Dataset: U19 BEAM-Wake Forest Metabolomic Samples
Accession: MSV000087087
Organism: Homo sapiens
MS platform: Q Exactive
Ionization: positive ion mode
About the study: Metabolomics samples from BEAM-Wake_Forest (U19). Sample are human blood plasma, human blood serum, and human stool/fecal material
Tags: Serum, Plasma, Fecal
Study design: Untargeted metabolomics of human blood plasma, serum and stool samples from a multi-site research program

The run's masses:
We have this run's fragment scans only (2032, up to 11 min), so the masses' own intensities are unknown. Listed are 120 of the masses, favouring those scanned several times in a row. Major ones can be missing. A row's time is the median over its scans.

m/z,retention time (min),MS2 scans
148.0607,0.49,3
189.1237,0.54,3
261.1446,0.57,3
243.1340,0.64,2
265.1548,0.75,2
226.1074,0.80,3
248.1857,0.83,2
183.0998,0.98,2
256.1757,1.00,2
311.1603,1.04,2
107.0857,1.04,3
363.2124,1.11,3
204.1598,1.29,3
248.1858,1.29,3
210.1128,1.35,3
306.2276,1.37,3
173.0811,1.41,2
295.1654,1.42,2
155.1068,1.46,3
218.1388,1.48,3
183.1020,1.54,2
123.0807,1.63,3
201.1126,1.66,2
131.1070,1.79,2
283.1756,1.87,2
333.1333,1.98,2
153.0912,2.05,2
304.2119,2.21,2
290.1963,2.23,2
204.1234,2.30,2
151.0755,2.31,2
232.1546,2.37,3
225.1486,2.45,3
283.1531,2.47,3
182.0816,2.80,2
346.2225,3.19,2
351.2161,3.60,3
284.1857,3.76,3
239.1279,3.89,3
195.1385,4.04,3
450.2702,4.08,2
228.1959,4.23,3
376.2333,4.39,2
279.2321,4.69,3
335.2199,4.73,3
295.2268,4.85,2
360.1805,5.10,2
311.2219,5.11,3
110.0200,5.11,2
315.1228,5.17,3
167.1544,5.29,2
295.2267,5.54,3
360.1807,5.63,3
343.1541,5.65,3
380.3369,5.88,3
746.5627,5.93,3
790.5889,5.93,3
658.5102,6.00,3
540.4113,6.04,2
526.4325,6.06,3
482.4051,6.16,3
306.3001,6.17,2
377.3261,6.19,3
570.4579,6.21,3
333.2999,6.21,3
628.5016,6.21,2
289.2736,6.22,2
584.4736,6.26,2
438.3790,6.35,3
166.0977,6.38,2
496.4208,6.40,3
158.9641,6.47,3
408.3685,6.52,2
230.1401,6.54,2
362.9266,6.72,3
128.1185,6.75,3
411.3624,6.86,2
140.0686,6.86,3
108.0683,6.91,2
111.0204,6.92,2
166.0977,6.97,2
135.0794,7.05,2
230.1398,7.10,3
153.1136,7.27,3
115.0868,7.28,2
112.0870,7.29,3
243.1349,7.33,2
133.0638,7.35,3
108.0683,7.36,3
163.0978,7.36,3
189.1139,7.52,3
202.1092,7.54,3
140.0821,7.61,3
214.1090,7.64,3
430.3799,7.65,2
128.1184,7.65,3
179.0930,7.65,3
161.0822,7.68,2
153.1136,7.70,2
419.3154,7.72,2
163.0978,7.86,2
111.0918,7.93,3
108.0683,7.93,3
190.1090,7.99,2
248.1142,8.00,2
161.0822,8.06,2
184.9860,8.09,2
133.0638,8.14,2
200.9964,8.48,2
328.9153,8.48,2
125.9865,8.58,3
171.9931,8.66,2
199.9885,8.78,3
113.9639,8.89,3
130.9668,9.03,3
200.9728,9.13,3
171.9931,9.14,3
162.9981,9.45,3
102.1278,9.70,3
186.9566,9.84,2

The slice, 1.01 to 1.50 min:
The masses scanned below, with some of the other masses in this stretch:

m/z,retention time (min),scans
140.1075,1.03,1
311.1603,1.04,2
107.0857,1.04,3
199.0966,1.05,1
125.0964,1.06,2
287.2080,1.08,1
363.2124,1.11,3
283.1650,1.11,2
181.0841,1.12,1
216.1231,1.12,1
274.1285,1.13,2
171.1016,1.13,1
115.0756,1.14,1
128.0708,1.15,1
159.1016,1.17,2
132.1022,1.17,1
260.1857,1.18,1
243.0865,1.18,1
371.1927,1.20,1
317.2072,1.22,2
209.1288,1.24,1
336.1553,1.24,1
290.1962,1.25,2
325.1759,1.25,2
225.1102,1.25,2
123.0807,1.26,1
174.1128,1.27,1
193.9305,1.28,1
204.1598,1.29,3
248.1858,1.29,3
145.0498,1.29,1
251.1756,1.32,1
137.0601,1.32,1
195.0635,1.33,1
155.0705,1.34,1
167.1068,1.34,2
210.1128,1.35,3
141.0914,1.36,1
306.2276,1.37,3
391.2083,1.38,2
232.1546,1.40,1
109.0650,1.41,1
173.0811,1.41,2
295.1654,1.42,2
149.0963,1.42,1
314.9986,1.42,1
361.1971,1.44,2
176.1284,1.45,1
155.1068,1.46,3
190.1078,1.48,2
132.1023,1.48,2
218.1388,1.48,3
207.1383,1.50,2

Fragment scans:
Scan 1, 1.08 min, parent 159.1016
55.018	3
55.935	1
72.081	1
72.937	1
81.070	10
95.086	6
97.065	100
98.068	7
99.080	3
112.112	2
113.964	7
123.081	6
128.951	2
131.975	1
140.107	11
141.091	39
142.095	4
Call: Ion C8H15O3+, likely [M+H]+ of C8H14O3; structure open.
Fragment ions: m/z 81.070 C6H9+ (C2H6O3 lost) | m/z 95.086 C7H11+ (CH2O2 + H2O lost) | m/z 97.065 C6H9O+ (C2H6O2 lost) | m/z 123.081 C8H11O+ (2 H2O lost) | m/z 141.091 C8H13O2+ (H2O lost)

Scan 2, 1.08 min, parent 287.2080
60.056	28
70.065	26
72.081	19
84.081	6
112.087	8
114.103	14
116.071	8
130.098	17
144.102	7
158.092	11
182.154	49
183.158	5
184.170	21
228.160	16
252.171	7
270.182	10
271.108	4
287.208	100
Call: Ion C13H27N4O3+, likely [M+H]+ of C13H26N4O3; structure open. Class: Carboxylic acids and derivatives.
Fragment ions: m/z 70.065 C4H8N+ | m/z 72.081 C4H10N+ | m/z 84.081 C5H10N+ | m/z 112.087 C5H10N3+ | m/z 114.103 C5H12N3+ | m/z 116.071 C5H10NO2+ | m/z 130.098 C5H12N3O+ | m/z 144.102 C7H14NO2+ | m/z 158.092 C6H12N3O2+ | m/z 182.154 C11H20NO+ | m/z 184.170 C11H22NO+ | m/z 228.160 C12H22NO3+ (CH5N3 lost) | m/z 252.171 C13H22N3O2+ (H2O + NH3 lost) | m/z 270.182 C13H24N3O3+ (NH3 lost) | m/z 287.208 precursor

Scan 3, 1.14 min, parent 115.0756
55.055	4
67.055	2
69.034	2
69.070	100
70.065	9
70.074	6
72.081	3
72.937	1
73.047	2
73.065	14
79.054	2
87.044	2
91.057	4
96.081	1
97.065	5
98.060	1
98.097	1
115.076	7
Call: Ion C6H11O2+, likely [M+H]+ of C6H10O2; structure open. Class: Lactones.
Fragment ions: m/z 69.070 C5H9+ (CH2O2 lost) | m/z 73.065 C4H9O+ (C2H2O lost) | m/z 97.065 C6H9O+ (H2O lost) | m/z 115.076 precursor
Ranked candidates for C6H10O2 [M+H]+: Caprolactone, O=C1CCCCCO1: 0.31 | 5-Hexanolide, CC1CCCC(=O)O1: 0.05 | Gamma-Caprolactone, CCC1CCC(=O)O1: 0.04 | none of these: 0.60

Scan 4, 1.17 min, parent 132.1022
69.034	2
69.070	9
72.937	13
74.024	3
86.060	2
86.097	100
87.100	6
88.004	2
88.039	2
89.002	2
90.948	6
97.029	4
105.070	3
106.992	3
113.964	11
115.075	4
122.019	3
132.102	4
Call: Appears at about the same time as scan 3, and the two masses fit one molecule, C6H10O2, as [M+H]+ there and [M+NH4]+ here. So this ion is probably C6H14NO2+.
Fragment ions: m/z 69.070 C5H9+ (CH5NO2 lost) | m/z 86.097 C5H12N+ (CH2O2 lost) | m/z 132.102 precursor
Ranked candidates for C6H13NO2 [M+H]+: Leucine, CC(C)CC(N)C(=O)O: 0.11 | Isoleucine, CCC(C)C(N)C(=O)O: 0.11 | Norleucine, CCCCC(N)C(=O)O: 0.05 | none of these: 0.73

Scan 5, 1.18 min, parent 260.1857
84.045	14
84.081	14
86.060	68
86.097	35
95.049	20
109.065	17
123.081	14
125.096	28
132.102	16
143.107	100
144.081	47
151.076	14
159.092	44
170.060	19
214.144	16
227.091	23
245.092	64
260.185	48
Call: Ion formula C13H26NO4+; adduct and structure open.
Fragment ions: m/z 84.045 C4H6NO+ | m/z 84.081 C5H10N+ | m/z 86.060 C4H8NO+ | m/z 86.097 C5H12N+ | m/z 95.049 C6H7O+ | m/z 109.065 C7H9O+ | m/z 123.081 C8H11O+ | m/z 125.096 C8H13O+ | m/z 132.102 C6H14NO2+ | m/z 143.107 C8H15O2+ | m/z 144.081 C10H10N+ | m/z 214.144 C11H20NO3+ (C2H6O lost) | m/z 260.185 precursor

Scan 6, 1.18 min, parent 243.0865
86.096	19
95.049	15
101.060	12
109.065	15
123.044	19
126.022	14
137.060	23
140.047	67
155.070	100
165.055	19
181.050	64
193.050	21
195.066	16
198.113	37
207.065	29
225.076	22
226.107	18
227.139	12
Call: C11H15O6+ fits the precursor's mass; [M+H]+ of C11H14O6. Structure not assigned.
Fragment ions: m/z 95.049 C6H7O+ | m/z 101.060 C5H9O2+ | m/z 109.065 C7H9O+ | m/z 123.044 C7H7O2+ | m/z 137.060 C8H9O2+ | m/z 140.047 C7H8O3+• | m/z 155.070 C8H11O3+ (C3H4O3 lost) | m/z 165.055 C9H9O3+ (C2H6O3 lost) | m/z 181.050 C9H9O4+ (C2H6O2 lost) | m/z 193.050 C10H9O4+ | m/z 195.066 C10H11O4+ (CH4O2 lost) | m/z 207.065 C11H11O4+ (2 H2O lost) | m/z 225.076 C11H13O5+ (H2O lost)

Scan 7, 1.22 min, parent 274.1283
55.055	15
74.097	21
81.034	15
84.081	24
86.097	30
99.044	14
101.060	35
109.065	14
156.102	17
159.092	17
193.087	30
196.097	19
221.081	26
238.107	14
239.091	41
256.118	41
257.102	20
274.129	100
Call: Ion formula C12H20NO6+; adduct and structure open.
Fragment ions: m/z 55.055 C4H7+ | m/z 74.097 C4H12N+ | m/z 81.034 C5H5O+ | m/z 84.081 C5H10N+ | m/z 86.097 C5H12N+ | m/z 99.044 C5H7O2+ | m/z 101.060 C5H9O2+ | m/z 109.065 C7H9O+ | m/z 156.102 C8H14NO2+ | m/z 193.087 C11H13O3+ | m/z 196.097 C10H14NO3+ (C2H6O3 lost) | m/z 221.081 C12H13O4+ (2 H2O + NH3 lost) | m/z 238.107 C12H16NO4+ (2 H2O lost) | m/z 239.091 C12H15O5+ (H2O + NH3 lost) | m/z 256.118 C12H18NO5+ (H2O lost) | m/z 257.102 C12H17O6+ (NH3 lost) | m/z 274.129 precursor

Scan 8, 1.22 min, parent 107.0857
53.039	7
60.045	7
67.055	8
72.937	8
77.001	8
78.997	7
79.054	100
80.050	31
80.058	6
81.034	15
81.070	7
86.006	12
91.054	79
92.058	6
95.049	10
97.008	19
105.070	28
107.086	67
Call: Ion formula C8H11+; adduct and structure open.
Fragment ions: m/z 53.039 C4H5+ (C4H6 lost) | m/z 67.055 C5H7+ (C3H4 lost) | m/z 79.054 C6H7+ (C2H4 lost) | m/z 81.070 C6H9+ (C2H2 lost) | m/z 91.054 C7H7+ (CH4 lost) | m/z 107.086 precursor

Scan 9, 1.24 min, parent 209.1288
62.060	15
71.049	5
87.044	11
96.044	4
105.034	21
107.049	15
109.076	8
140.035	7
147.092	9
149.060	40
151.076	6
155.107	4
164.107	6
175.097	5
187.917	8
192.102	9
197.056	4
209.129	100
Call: Tentative composition C11H17N2O2+.
Fragment ions: m/z 62.060 C2H8NO+ | m/z 71.049 C4H7O+ | m/z 87.044 C4H7O2+ | m/z 96.044 C5H6NO+ | m/z 105.034 C7H5O+ | m/z 107.049 C7H7O+ | m/z 109.076 C6H9N2+ | m/z 147.092 C9H11N2+ (C2H6O2 lost) | m/z 149.060 C9H9O2+ (C2H8N2 lost) | m/z 151.076 C9H11O2+ (C2H6N2 lost) | m/z 155.107 C9H15O2+ (C2H2N2 lost) | m/z 164.107 C10H14NO+ (CH3NO lost) | m/z 192.102 C11H14NO2+ (NH3 lost) | m/z 209.129 precursor

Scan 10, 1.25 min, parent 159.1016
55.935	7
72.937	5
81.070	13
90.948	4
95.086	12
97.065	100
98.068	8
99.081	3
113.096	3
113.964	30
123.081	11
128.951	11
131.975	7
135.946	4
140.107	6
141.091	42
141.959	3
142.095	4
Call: Ion C8H15O3+, likely [M+H]+ of C8H14O3; structure open.
Fragment ions: m/z 81.070 C6H9+ (C2H6O3 lost) | m/z 95.086 C7H11+ (CH2O2 + H2O lost) | m/z 97.065 C6H9O+ (C2H6O2 lost) | m/z 123.081 C8H11O+ (2 H2O lost) | m/z 141.091 C8H13O2+ (H2O lost)
Ranked candidates for C8H14O3 [M+H]+: 3-(oxan-2-yl)propanoic acid, O=C(O)CCC1CCCCO1: 0.10 | none of these: 0.90

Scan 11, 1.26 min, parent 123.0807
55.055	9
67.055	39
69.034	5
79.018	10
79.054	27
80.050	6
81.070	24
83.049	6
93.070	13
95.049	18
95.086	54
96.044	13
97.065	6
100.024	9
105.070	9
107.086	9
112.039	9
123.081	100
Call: Ion formula C8H11O+; adduct and structure open.
Fragment ions: m/z 55.055 C4H7+ (C4H4O lost) | m/z 67.055 C5H7+ (C3H4O lost) | m/z 69.034 C4H5O+ (C4H6 lost) | m/z 79.018 C5H3O+ (C3H8 lost) | m/z 79.054 C6H7+ (C2H4O lost) | m/z 81.070 C6H9+ (C2H2O lost) | m/z 83.049 C5H7O+ (C3H4 lost) | m/z 93.070 C7H9+ (CH2O lost) | m/z 95.049 C6H7O+ (C2H4 lost) | m/z 95.086 C7H11+ (CO lost) | m/z 97.065 C6H9O+ (C2H2 lost) | m/z 105.070 C8H9+ (H2O lost) | m/z 123.081 precursor

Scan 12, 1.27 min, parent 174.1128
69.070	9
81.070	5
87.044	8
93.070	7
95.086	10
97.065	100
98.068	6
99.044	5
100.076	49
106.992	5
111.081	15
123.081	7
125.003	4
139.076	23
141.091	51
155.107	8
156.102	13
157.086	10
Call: Ion formula C8H16NO3+; adduct and structure open.
Fragment ions: m/z 69.070 C5H9+ | m/z 81.070 C6H9+ (C2H7NO3 lost) | m/z 87.044 C4H7O2+ (C4H9NO lost) | m/z 93.070 C7H9+ | m/z 95.086 C7H11+ (CH5NO3 lost) | m/z 97.065 C6H9O+ (C2H7NO2 lost) | m/z 99.044 C5H7O2+ (C3H9NO lost) | m/z 111.081 C7H11O+ (CH5NO2 lost) | m/z 139.076 C8H11O2+ (H2O + NH3 lost) | m/z 156.102 C8H14NO2+ (H2O lost) | m/z 157.086 C8H13O3+ (NH3 lost)

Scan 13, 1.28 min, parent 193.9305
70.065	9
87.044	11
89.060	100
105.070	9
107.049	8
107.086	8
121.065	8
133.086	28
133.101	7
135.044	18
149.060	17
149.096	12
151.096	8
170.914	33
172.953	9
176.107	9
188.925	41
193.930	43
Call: No confident formula. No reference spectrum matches.

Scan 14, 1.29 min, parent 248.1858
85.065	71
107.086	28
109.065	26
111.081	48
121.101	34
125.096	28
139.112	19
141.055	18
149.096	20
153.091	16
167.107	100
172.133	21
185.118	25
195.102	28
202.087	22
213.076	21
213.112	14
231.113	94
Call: Ion formula C12H26NO4+; adduct and structure open.
Fragment ions: m/z 85.065 C5H9O+ | m/z 107.086 C8H11+ | m/z 109.065 C7H9O+ | m/z 111.081 C7H11O+ | m/z 121.101 C9H13+ | m/z 125.096 C8H13O+ | m/z 139.112 C9H15O+ | m/z 149.096 C10H13O+ | m/z 153.091 C9H13O2+ | m/z 167.107 C10H15O2+ | m/z 172.133 C9H18NO2+ (C3H8O2 lost) | m/z 185.118 C10H17O3+

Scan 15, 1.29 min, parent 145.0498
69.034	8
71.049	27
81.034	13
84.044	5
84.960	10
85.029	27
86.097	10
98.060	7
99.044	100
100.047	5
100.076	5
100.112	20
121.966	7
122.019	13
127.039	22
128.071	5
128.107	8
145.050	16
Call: Ion formula C6H9O4+; adduct and structure open.
Fragment ions: m/z 69.034 C4H5O+ (C2H4O3 lost) | m/z 71.049 C4H7O+ (C2H2O3 lost) | m/z 81.034 C5H5O+ (CH2O2 + H2O lost) | m/z 85.029 C4H5O2+ (C2H4O2 lost) | m/z 99.044 C5H7O2+ (CH2O2 lost) | m/z 127.039 C6H7O3+ (H2O lost) | m/z 145.050 precursor

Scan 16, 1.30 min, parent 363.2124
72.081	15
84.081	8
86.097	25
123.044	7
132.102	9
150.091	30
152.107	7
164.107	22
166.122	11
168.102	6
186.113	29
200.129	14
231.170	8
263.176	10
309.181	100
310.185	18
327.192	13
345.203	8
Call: Ion C16H31N2O7+, likely [M+H]+ of C16H30N2O7; structure open.
Fragment ions: m/z 72.081 C4H10N+ | m/z 84.081 C5H10N+ | m/z 86.097 C5H12N+ | m/z 123.044 C7H7O2+ | m/z 132.102 C6H14NO2+ | m/z 150.091 C9H12NO+ | m/z 152.107 C9H14NO+ | m/z 164.107 C10H14NO+ | m/z 166.122 C10H16NO+ | m/z 168.102 C9H14NO2+ | m/z 186.113 C9H16NO3+ | m/z 200.129 C10H18NO3+ | m/z 231.170 C11H23N2O3+ | m/z 263.176 C15H23N2O2+ | m/z 309.181 C16H25N2O4+ (3 H2O lost) | m/z 327.192 C16H27N2O5+ (2 H2O lost) | m/z 345.203 C16H29N2O6+ (H2O lost)

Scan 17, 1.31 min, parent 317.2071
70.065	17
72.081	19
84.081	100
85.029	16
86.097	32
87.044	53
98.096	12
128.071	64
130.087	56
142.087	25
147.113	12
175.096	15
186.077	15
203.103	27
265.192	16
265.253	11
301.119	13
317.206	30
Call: Ion C15H29N2O5+, likely [M+H]+ of C15H28N2O5; structure open.
Fragment ions: m/z 70.065 C4H8N+ | m/z 72.081 C4H10N+ | m/z 84.081 C5H10N+ | m/z 85.029 C4H5O2+ | m/z 86.097 C5H12N+ | m/z 87.044 C4H7O2+ | m/z 98.096 C6H12N+ | m/z 128.071 C6H10NO2+ | m/z 130.087 C6H12NO2+ | m/z 142.087 C7H12NO2+ | m/z 147.113 C6H15N2O2+ | m/z 175.096 C8H15O4+ | m/z 186.077 C8H12NO4+ | m/z 203.103 C8H15N2O4+ | m/z 317.206 precursor

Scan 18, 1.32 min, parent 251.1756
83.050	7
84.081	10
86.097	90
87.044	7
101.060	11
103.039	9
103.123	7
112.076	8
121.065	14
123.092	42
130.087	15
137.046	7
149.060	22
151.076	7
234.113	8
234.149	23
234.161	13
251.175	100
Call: Tentative composition C14H23N2O2+.
Fragment ions: m/z 83.050 C5H7O+ | m/z 84.081 C5H10N+ | m/z 86.097 C5H12N+ | m/z 87.044 C4H7O2+ | m/z 101.060 C5H9O2+ | m/z 103.123 C5H15N2+ | m/z 112.076 C6H10NO+ | m/z 121.065 C8H9O+ | m/z 123.092 C7H11N2+ | m/z 130.087 C6H12NO2+ | m/z 149.060 C9H9O2+ | m/z 151.076 C9H11O2+ | m/z 234.149 C14H20NO2+ (NH3 lost) | m/z 251.175 precursor

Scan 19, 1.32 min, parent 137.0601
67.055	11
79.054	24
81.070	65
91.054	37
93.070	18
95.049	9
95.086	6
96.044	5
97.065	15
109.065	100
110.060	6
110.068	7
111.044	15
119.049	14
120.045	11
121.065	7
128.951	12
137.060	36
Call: Ion formula C8H9O2+; adduct and structure open.
Fragment ions: m/z 67.055 C5H7+ (C3H2O2 lost) | m/z 79.054 C6H7+ (C2H2O2 lost) | m/z 81.070 C6H9+ (C2O2 lost) | m/z 91.054 C7H7+ (CH2O2 lost) | m/z 93.070 C7H9+ (CO2 lost) | m/z 95.049 C6H7O+ (C2H2O lost) | m/z 109.065 C7H9O+ (CO lost) | m/z 111.044 C6H7O2+ (C2H2 lost) | m/z 119.049 C8H7O+ (H2O lost) | m/z 137.060 precursor

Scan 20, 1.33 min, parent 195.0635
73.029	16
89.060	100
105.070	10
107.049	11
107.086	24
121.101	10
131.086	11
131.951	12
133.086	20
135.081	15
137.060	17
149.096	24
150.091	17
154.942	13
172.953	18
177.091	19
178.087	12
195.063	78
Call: Tentative composition C8H12NaO4+. Another ion of the same compound would help confirm this.
Fragment ions: m/z 73.029 C3H5O2+ | m/z 89.060 C4H9O2+ | m/z 107.049 C7H7O+ | m/z 137.060 C8H9O2+ | m/z 195.063 precursor

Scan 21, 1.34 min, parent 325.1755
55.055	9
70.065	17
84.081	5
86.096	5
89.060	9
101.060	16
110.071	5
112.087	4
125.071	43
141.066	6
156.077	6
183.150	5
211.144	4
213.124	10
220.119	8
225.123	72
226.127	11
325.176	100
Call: Tentative composition C16H25N2O5+. A better scan would help confirm this.
Fragment ions: m/z 55.055 C4H7+ | m/z 70.065 C4H8N+ | m/z 84.081 C5H10N+ | m/z 86.096 C5H12N+ | m/z 89.060 C4H9O2+ | m/z 101.060 C5H9O2+ | m/z 125.071 C6H9N2O+ | m/z 141.066 C6H9N2O2+ | m/z 183.150 C10H19N2O+ | m/z 211.144 C11H19N2O2+ | m/z 213.124 C10H17N2O3+ | m/z 220.119 C9H18NO5+ | m/z 225.123 C11H17N2O3+ | m/z 325.176 precursor

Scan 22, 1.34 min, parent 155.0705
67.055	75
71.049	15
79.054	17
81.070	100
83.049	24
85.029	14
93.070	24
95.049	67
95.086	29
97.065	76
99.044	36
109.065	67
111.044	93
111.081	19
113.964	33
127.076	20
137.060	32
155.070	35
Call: Ion formula C8H11O3+; adduct and structure open.
Fragment ions: m/z 67.055 C5H7+ (C3H4O3 lost) | m/z 71.049 C4H7O+ (C4H4O2 lost) | m/z 79.054 C6H7+ (C2H4O3 lost) | m/z 81.070 C6H9+ (C2H2O3 lost) | m/z 83.049 C5H7O+ (C3H4O2 lost) | m/z 85.029 C4H5O2+ (C4H6O lost) | m/z 93.070 C7H9+ (CH2O3 lost) | m/z 95.049 C6H7O+ (C2H4O2 lost) | m/z 97.065 C6H9O+ (C2H2O2 lost) | m/z 99.044 C5H7O2+ (C3H4O lost) | m/z 109.065 C7H9O+ (CH2O2 lost) | m/z 111.044 C6H7O2+ (C2H4O lost) | m/z 111.081 C7H11O+ (CO2 lost) | m/z 127.076 C7H11O2+ (CO lost) | m/z 137.060 C8H9O2+ (H2O lost) | m/z 155.070 precursor

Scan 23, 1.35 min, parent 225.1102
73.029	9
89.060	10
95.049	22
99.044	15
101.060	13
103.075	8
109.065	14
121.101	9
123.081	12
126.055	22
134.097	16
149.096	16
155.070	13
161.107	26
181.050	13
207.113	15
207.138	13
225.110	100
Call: Small ions: 161.107 C10H13N2+, 155.070 C8H11O3+, 134.097 C9H12N+, 103.075 C5H11O2+, 101.060 C5H9O2+, 99.044 C5H7O2+, 89.060 C4H9O2+, 73.029 C3H5O2+. Often a marker: 89.060 (polyethylene glycol unit); isomers are possible. No confident formula. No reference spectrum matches.

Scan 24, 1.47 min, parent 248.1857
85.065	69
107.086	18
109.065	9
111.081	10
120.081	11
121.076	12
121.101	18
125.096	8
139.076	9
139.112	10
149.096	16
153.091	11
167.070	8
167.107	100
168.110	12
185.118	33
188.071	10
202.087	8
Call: Ion C12H26NO4+, likely [M+NH4]+ of C12H22O4; structure open.
Fragment ions: m/z 85.065 C5H9O+ | m/z 107.086 C8H11+ | m/z 109.065 C7H9O+ | m/z 111.081 C7H11O+ | m/z 121.101 C9H13+ | m/z 125.096 C8H13O+ | m/z 139.112 C9H15O+ | m/z 149.096 C10H13O+ | m/z 153.091 C9H13O2+ | m/z 167.107 C10H15O2+ | m/z 185.118 C10H17O3+

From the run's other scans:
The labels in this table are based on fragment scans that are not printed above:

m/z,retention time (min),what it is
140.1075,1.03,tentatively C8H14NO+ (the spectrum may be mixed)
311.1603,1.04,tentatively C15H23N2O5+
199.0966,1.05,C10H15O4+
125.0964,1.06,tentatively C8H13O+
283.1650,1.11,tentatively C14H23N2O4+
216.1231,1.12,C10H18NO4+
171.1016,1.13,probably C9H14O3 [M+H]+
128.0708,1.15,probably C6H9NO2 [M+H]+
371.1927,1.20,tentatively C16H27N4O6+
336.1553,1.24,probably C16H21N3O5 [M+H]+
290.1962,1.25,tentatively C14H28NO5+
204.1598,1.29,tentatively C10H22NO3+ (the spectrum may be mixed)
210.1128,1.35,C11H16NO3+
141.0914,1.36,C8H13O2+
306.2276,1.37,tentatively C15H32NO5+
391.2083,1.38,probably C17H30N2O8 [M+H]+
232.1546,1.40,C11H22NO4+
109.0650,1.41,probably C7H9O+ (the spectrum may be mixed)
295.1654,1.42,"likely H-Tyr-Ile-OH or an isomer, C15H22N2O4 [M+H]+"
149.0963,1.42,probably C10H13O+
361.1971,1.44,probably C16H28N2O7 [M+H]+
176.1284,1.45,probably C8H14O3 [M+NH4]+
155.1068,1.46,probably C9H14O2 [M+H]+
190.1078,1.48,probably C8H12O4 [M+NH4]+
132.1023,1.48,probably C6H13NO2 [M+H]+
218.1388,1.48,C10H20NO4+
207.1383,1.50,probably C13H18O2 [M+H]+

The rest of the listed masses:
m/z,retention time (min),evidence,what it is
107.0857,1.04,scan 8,C8H11+
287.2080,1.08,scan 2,probably C13H26N4O3 [M+H]+
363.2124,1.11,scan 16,probably C16H30N2O7 [M+H]+
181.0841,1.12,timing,probably [M+Na]+ of the molecule that gives 159.1016 (C8H14O3)
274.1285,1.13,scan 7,C12H20NO6+
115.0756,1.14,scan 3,probably C6H10O2 [M+H]+
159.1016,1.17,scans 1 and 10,probably C8H14O3 [M+H]+
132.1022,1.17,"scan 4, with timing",probably [M+NH4]+ of the molecule that gives 115.0756 (C6H10O2)
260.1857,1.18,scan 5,C13H26NO4+
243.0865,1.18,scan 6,probably C11H14O6 [M+H]+
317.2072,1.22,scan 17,probably C15H28N2O5 [M+H]+
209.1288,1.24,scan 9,tentatively C11H17N2O2+
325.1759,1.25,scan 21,tentatively C16H25N2O5+
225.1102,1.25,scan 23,unknown
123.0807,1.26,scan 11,C8H11O+
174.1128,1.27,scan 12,C8H16NO3+
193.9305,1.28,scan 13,unknown
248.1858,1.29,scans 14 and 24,probably C12H22O4 [M+NH4]+
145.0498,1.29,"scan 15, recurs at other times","C6H9O4+ (perhaps background, or a peak's tail)"
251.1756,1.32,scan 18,tentatively C14H23N2O2+
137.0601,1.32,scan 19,C8H9O2+
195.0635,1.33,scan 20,tentatively C8H12NaO4+
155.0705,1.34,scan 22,C8H11O3+
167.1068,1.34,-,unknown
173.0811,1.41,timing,probably [M+H]+ of the molecule that gives 190.1078 (C8H12O4)
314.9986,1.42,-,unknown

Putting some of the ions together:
- At 1.14 min, 2 masses probably come from one molecule, C6H10O2: 115.0756 [M+H]+ and 132.1022 [M+NH4]+.
- At 1.17 min, 2 masses probably come from one molecule, C8H14O3: 159.1016 [M+H]+ and 181.0841 [M+Na]+.
- At 1.48 min, 2 masses probably come from one molecule, C8H12O4: 190.1078 [M+NH4]+ and 173.0811 [M+H]+.